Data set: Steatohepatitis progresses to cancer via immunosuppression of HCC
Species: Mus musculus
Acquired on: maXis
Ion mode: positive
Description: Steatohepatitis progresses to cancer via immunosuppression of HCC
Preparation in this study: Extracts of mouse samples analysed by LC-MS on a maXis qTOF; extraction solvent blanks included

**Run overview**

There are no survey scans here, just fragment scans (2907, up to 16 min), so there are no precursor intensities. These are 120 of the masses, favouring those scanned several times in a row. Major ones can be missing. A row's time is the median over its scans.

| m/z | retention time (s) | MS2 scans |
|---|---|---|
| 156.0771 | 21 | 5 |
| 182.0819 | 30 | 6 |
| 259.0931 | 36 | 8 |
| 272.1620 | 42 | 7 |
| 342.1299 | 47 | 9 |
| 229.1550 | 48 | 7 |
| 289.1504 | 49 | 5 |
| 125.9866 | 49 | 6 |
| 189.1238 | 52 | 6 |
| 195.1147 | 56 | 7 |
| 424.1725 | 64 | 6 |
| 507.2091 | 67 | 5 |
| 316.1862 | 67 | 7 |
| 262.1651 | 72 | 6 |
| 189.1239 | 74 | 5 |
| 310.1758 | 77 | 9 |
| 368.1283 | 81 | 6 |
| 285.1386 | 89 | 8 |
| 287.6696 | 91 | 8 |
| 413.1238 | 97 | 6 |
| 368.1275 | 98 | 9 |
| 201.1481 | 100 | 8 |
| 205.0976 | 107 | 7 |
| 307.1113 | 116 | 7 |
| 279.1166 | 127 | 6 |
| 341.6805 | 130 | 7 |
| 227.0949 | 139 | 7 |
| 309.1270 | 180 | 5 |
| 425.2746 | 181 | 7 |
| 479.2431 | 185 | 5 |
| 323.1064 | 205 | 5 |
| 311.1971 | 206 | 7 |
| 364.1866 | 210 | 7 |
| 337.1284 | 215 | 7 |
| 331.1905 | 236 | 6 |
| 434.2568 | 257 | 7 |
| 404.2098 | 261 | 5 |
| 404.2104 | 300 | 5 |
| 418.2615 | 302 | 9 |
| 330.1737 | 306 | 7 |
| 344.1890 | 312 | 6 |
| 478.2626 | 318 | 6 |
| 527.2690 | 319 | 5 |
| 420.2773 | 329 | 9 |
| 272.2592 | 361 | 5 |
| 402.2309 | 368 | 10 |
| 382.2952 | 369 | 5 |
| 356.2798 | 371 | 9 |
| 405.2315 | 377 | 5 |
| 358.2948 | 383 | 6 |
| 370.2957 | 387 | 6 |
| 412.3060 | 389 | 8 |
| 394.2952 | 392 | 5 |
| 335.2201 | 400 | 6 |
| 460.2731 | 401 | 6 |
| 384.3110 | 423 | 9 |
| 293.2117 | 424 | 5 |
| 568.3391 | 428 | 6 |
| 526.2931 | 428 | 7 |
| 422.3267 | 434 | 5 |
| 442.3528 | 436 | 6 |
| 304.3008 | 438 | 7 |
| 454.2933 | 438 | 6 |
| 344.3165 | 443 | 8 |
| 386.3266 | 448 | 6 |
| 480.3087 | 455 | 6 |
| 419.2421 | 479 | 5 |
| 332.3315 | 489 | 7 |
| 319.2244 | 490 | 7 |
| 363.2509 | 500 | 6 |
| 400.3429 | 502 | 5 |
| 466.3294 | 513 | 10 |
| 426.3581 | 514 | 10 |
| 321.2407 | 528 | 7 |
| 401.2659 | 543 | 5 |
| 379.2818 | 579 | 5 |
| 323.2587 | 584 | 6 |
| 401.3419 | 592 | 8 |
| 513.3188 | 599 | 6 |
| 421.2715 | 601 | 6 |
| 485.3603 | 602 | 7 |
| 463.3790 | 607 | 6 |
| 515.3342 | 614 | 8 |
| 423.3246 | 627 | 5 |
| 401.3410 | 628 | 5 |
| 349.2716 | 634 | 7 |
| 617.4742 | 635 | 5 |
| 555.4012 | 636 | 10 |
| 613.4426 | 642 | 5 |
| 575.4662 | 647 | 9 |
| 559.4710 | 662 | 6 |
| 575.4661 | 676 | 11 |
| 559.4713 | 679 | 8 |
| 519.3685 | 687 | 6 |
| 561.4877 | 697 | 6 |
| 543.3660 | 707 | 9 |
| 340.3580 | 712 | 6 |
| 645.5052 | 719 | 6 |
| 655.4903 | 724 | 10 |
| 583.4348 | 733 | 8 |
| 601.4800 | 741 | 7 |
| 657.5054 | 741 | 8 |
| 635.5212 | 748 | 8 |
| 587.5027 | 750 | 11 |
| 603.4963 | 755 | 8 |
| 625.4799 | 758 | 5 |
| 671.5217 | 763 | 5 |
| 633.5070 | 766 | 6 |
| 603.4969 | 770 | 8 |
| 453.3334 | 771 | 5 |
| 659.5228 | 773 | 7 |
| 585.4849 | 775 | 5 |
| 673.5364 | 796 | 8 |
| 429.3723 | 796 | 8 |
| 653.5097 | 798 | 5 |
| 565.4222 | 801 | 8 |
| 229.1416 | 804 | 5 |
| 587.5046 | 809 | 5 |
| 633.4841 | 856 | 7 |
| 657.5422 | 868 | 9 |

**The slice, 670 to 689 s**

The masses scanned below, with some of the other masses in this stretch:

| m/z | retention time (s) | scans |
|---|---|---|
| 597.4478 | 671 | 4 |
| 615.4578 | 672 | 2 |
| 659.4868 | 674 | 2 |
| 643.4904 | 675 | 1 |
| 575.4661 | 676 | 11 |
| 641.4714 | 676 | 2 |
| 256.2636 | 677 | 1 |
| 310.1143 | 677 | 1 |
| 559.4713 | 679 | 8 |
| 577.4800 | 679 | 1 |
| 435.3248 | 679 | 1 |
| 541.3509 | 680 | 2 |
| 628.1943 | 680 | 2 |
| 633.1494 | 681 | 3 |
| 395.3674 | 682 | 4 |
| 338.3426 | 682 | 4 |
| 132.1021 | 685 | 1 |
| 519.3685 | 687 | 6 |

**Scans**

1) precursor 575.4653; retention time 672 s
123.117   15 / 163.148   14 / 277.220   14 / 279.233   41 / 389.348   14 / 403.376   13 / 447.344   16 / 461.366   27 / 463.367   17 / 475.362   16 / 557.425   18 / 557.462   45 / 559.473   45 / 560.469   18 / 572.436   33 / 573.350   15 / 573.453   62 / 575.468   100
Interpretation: Best ion formula, uncertain: C36H63O5+. A better scan would help confirm this.

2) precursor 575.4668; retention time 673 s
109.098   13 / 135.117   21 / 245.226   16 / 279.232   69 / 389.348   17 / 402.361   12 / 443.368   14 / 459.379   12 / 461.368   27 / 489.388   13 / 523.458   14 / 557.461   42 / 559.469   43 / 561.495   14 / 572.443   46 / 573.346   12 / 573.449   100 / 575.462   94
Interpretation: Best ion formula, uncertain: C36H63O5+. A better scan would help confirm this.

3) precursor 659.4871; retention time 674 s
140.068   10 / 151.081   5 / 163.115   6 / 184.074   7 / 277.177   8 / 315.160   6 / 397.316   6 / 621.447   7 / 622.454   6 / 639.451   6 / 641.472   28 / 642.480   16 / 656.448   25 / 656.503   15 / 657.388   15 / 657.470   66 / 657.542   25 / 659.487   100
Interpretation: Best ion formula, uncertain: C40H67O7+. A better scan would help confirm this.

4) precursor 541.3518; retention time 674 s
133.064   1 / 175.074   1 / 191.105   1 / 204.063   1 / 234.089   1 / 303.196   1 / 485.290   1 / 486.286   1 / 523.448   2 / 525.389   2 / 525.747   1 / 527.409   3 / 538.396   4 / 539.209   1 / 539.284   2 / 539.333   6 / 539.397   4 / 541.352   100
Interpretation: Neutral losses: C4H8 to 485.290.

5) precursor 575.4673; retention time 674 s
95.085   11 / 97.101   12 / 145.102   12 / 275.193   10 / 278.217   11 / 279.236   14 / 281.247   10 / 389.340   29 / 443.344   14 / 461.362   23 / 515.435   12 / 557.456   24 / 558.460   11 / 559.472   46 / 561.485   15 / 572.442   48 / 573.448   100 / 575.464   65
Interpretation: Best ion formula, uncertain: C36H63O5+.

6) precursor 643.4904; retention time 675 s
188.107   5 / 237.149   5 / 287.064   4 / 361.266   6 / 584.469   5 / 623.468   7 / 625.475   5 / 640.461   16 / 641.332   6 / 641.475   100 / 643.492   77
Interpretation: Formula candidates: C35H67N2O8+ 0.08.

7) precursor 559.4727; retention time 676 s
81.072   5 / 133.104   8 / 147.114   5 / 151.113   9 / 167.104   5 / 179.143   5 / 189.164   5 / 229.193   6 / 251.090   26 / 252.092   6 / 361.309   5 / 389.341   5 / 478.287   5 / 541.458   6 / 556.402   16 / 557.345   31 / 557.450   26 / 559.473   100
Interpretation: Best ion formula, uncertain: C36H63O4+. A better scan would help confirm this.

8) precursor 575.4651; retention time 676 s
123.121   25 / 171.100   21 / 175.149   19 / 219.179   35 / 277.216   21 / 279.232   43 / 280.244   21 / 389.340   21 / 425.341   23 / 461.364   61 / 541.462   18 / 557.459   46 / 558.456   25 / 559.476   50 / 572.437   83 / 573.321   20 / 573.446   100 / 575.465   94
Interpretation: Best ion formula, uncertain: C36H63O5+. A better scan would help confirm this.

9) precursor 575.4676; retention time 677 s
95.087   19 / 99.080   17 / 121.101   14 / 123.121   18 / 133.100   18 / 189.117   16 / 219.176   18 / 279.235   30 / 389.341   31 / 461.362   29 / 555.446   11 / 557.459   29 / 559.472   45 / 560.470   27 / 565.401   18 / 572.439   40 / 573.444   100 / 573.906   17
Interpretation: Best ion formula, uncertain: C36H63O5+. A better scan would help confirm this.

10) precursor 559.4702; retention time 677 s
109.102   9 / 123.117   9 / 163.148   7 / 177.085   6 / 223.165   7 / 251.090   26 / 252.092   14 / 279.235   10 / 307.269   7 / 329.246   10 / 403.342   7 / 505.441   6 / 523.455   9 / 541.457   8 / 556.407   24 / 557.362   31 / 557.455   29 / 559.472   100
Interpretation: Best ion formula, uncertain: C36H63O4+. A better scan would help confirm this.

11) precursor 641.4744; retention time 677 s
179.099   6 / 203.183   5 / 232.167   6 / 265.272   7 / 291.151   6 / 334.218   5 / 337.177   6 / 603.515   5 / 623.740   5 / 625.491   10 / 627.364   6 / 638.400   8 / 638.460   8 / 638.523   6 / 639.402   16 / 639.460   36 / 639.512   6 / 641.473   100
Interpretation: Best ion formula, uncertain: C40H65O6+. A better scan would help confirm this.

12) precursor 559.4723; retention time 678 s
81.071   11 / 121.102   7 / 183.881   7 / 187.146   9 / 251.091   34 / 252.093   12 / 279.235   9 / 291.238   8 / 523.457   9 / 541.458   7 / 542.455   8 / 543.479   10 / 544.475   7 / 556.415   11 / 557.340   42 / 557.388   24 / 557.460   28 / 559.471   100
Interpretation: Best ion formula, uncertain: C36H63O4+.

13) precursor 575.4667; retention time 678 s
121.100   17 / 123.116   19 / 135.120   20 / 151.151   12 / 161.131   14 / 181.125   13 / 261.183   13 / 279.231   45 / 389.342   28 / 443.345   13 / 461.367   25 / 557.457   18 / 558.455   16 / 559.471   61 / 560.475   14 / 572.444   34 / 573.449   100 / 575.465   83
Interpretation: Best ion formula, uncertain: C36H63O5+.

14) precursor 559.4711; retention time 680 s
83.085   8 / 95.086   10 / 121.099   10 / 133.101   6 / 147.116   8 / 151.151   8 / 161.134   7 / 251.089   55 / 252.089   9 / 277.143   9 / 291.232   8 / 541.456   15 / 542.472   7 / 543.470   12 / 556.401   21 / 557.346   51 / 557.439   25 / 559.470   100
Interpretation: Best ion formula, uncertain: C36H63O4+.

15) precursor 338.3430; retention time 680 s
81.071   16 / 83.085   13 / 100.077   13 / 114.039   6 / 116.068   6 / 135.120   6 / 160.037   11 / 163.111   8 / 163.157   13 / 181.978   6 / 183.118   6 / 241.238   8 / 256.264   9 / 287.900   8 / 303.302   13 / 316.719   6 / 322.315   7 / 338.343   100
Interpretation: Composition C22H44NO+; not identified further. A better scan would help confirm this.

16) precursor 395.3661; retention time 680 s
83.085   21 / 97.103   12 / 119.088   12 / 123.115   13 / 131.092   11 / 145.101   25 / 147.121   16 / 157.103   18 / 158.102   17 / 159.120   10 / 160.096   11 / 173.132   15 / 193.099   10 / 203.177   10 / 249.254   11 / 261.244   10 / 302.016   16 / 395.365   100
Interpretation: Best ion formula, uncertain: C29H47+. A better scan would help confirm this.

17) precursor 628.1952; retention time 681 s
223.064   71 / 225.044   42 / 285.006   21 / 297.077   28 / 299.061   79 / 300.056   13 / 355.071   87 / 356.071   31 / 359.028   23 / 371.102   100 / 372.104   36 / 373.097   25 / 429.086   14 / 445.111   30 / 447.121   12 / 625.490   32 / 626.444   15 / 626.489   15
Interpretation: Reads as siloxane background ion. Estimated probability 0.95.

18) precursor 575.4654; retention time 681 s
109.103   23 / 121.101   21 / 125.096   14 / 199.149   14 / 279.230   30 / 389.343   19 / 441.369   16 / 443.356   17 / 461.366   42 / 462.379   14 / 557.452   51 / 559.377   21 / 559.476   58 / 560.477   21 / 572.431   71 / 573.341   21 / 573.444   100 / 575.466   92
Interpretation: Best ion formula, uncertain: C36H63O5+. A better scan would help confirm this.

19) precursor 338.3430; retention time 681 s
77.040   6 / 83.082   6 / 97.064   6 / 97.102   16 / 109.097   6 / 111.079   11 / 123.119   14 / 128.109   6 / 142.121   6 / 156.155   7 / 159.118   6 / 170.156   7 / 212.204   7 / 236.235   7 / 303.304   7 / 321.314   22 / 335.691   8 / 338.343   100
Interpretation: Best ion formula, uncertain: C22H44NO+.

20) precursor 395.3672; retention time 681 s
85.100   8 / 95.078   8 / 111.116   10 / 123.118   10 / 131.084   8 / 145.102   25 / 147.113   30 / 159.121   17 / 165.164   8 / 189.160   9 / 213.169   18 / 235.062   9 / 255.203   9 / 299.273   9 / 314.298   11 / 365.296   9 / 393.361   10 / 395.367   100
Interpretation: Best ion formula, uncertain: C29H47+. A better scan would help confirm this.

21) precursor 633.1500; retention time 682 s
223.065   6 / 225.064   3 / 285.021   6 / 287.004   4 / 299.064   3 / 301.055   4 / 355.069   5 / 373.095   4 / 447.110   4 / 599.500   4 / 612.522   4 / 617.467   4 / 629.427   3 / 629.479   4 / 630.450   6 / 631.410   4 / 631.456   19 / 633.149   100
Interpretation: Best ion formula, uncertain: C27H30NaO16+. This ion alone may not settle the call.

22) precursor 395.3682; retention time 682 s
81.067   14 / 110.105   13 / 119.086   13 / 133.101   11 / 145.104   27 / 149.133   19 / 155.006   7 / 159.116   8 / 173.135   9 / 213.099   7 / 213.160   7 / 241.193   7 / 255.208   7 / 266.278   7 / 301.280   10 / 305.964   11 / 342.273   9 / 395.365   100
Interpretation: Best ion formula, uncertain: C29H47+. A better scan would help confirm this.

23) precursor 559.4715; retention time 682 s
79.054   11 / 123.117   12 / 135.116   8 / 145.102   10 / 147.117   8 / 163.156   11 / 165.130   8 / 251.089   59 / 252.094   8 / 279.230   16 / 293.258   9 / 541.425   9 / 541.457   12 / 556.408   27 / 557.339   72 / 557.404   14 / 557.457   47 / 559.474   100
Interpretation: Best ion formula, uncertain: C36H63O4+.

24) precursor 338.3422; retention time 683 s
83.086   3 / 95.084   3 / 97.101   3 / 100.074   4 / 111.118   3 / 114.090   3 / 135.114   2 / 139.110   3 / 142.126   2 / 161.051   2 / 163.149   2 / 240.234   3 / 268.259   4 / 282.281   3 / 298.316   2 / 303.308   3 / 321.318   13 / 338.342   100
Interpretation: Likely formula C22H43NO ([M+H]+, ion C22H44NO+). Estimated probability 0.79.
Assigned peaks: 83.086 C6H11+; 95.084 C7H11+; 97.101 C7H13+; 111.118 C8H15+; 114.090 C6H12NO+; 139.110 C9H15O+; 163.149 C12H19+; 240.234 C15H30NO+ loss of C7H14; 282.281 C18H36NO+ loss of C4H8; 303.308 C22H39+ loss of H2O + NH3; 321.318 C22H41O+ loss of NH3; 338.342 precursor

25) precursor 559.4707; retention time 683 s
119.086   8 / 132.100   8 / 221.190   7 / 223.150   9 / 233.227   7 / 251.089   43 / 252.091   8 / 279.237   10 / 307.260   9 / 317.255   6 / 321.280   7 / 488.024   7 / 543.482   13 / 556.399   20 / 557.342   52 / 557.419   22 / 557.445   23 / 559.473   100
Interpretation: Best ion formula, uncertain: C36H63O4+. A better scan would help confirm this.

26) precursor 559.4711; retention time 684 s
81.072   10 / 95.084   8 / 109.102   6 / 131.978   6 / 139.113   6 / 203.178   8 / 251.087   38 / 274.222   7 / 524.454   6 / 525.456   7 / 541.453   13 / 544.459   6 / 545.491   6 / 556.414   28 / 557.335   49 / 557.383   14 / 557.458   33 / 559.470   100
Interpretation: Best ion formula, uncertain: C36H63O4+. A better scan would help confirm this.

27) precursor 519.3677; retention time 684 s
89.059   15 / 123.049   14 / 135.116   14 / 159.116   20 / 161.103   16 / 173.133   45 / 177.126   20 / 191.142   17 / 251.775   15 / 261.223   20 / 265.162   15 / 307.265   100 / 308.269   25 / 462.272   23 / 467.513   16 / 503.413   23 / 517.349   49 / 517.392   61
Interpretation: Fragments with one fitting formula: 89.059 C4H9O2+.

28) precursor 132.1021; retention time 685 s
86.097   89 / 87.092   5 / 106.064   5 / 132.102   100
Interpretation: Likely formula C6H13NO2 ([M+H]+, ion C6H14NO2+). Estimated probability 0.99. Class: Carboxylic acids and derivatives.
Assigned peaks: 86.097 C5H12N+ loss of CH2O2; 132.102 precursor
Ranked candidates for C6H13NO2 [M+H]+: 2-(propylamino)propanoic acid, CCCNC(C)C(=O)O (7%); Leucine, CC(C)CC(N)C(=O)O (7%); none of these (86%)

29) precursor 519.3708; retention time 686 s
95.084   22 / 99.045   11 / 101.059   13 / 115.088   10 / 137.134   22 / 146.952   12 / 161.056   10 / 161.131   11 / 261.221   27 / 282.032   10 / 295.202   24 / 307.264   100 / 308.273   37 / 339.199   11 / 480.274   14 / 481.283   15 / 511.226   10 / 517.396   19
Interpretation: Fragments with one fitting formula: 137.134 C10H17+, 115.088 C5H11N2O+, 99.045 C5H7O2+.

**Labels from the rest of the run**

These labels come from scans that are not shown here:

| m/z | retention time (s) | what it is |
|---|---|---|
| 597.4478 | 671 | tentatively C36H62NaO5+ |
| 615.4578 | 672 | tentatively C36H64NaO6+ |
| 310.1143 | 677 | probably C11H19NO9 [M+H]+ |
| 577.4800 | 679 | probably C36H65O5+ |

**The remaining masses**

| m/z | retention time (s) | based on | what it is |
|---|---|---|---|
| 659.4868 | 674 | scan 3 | tentatively C40H67O7+ |
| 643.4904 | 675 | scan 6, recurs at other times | unknown (perhaps background, or a peak's tail) |
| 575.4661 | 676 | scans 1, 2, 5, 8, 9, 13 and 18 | tentatively C36H63O5+ |
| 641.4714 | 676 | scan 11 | tentatively C40H65O6+ |
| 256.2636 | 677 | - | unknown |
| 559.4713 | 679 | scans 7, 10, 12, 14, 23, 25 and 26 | tentatively C36H63O4+ |
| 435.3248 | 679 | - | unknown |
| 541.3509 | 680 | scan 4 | unknown |
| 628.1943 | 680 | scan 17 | probably a siloxane background ion |
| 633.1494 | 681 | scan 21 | tentatively C27H30NaO16+ |
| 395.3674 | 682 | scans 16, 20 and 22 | tentatively C29H47+ |
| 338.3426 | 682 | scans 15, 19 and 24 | probably C22H43NO [M+H]+ |
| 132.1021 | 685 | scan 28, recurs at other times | probably C6H13NO2 [M+H]+ (perhaps background, or a peak's tail) |
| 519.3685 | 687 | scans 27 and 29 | unknown |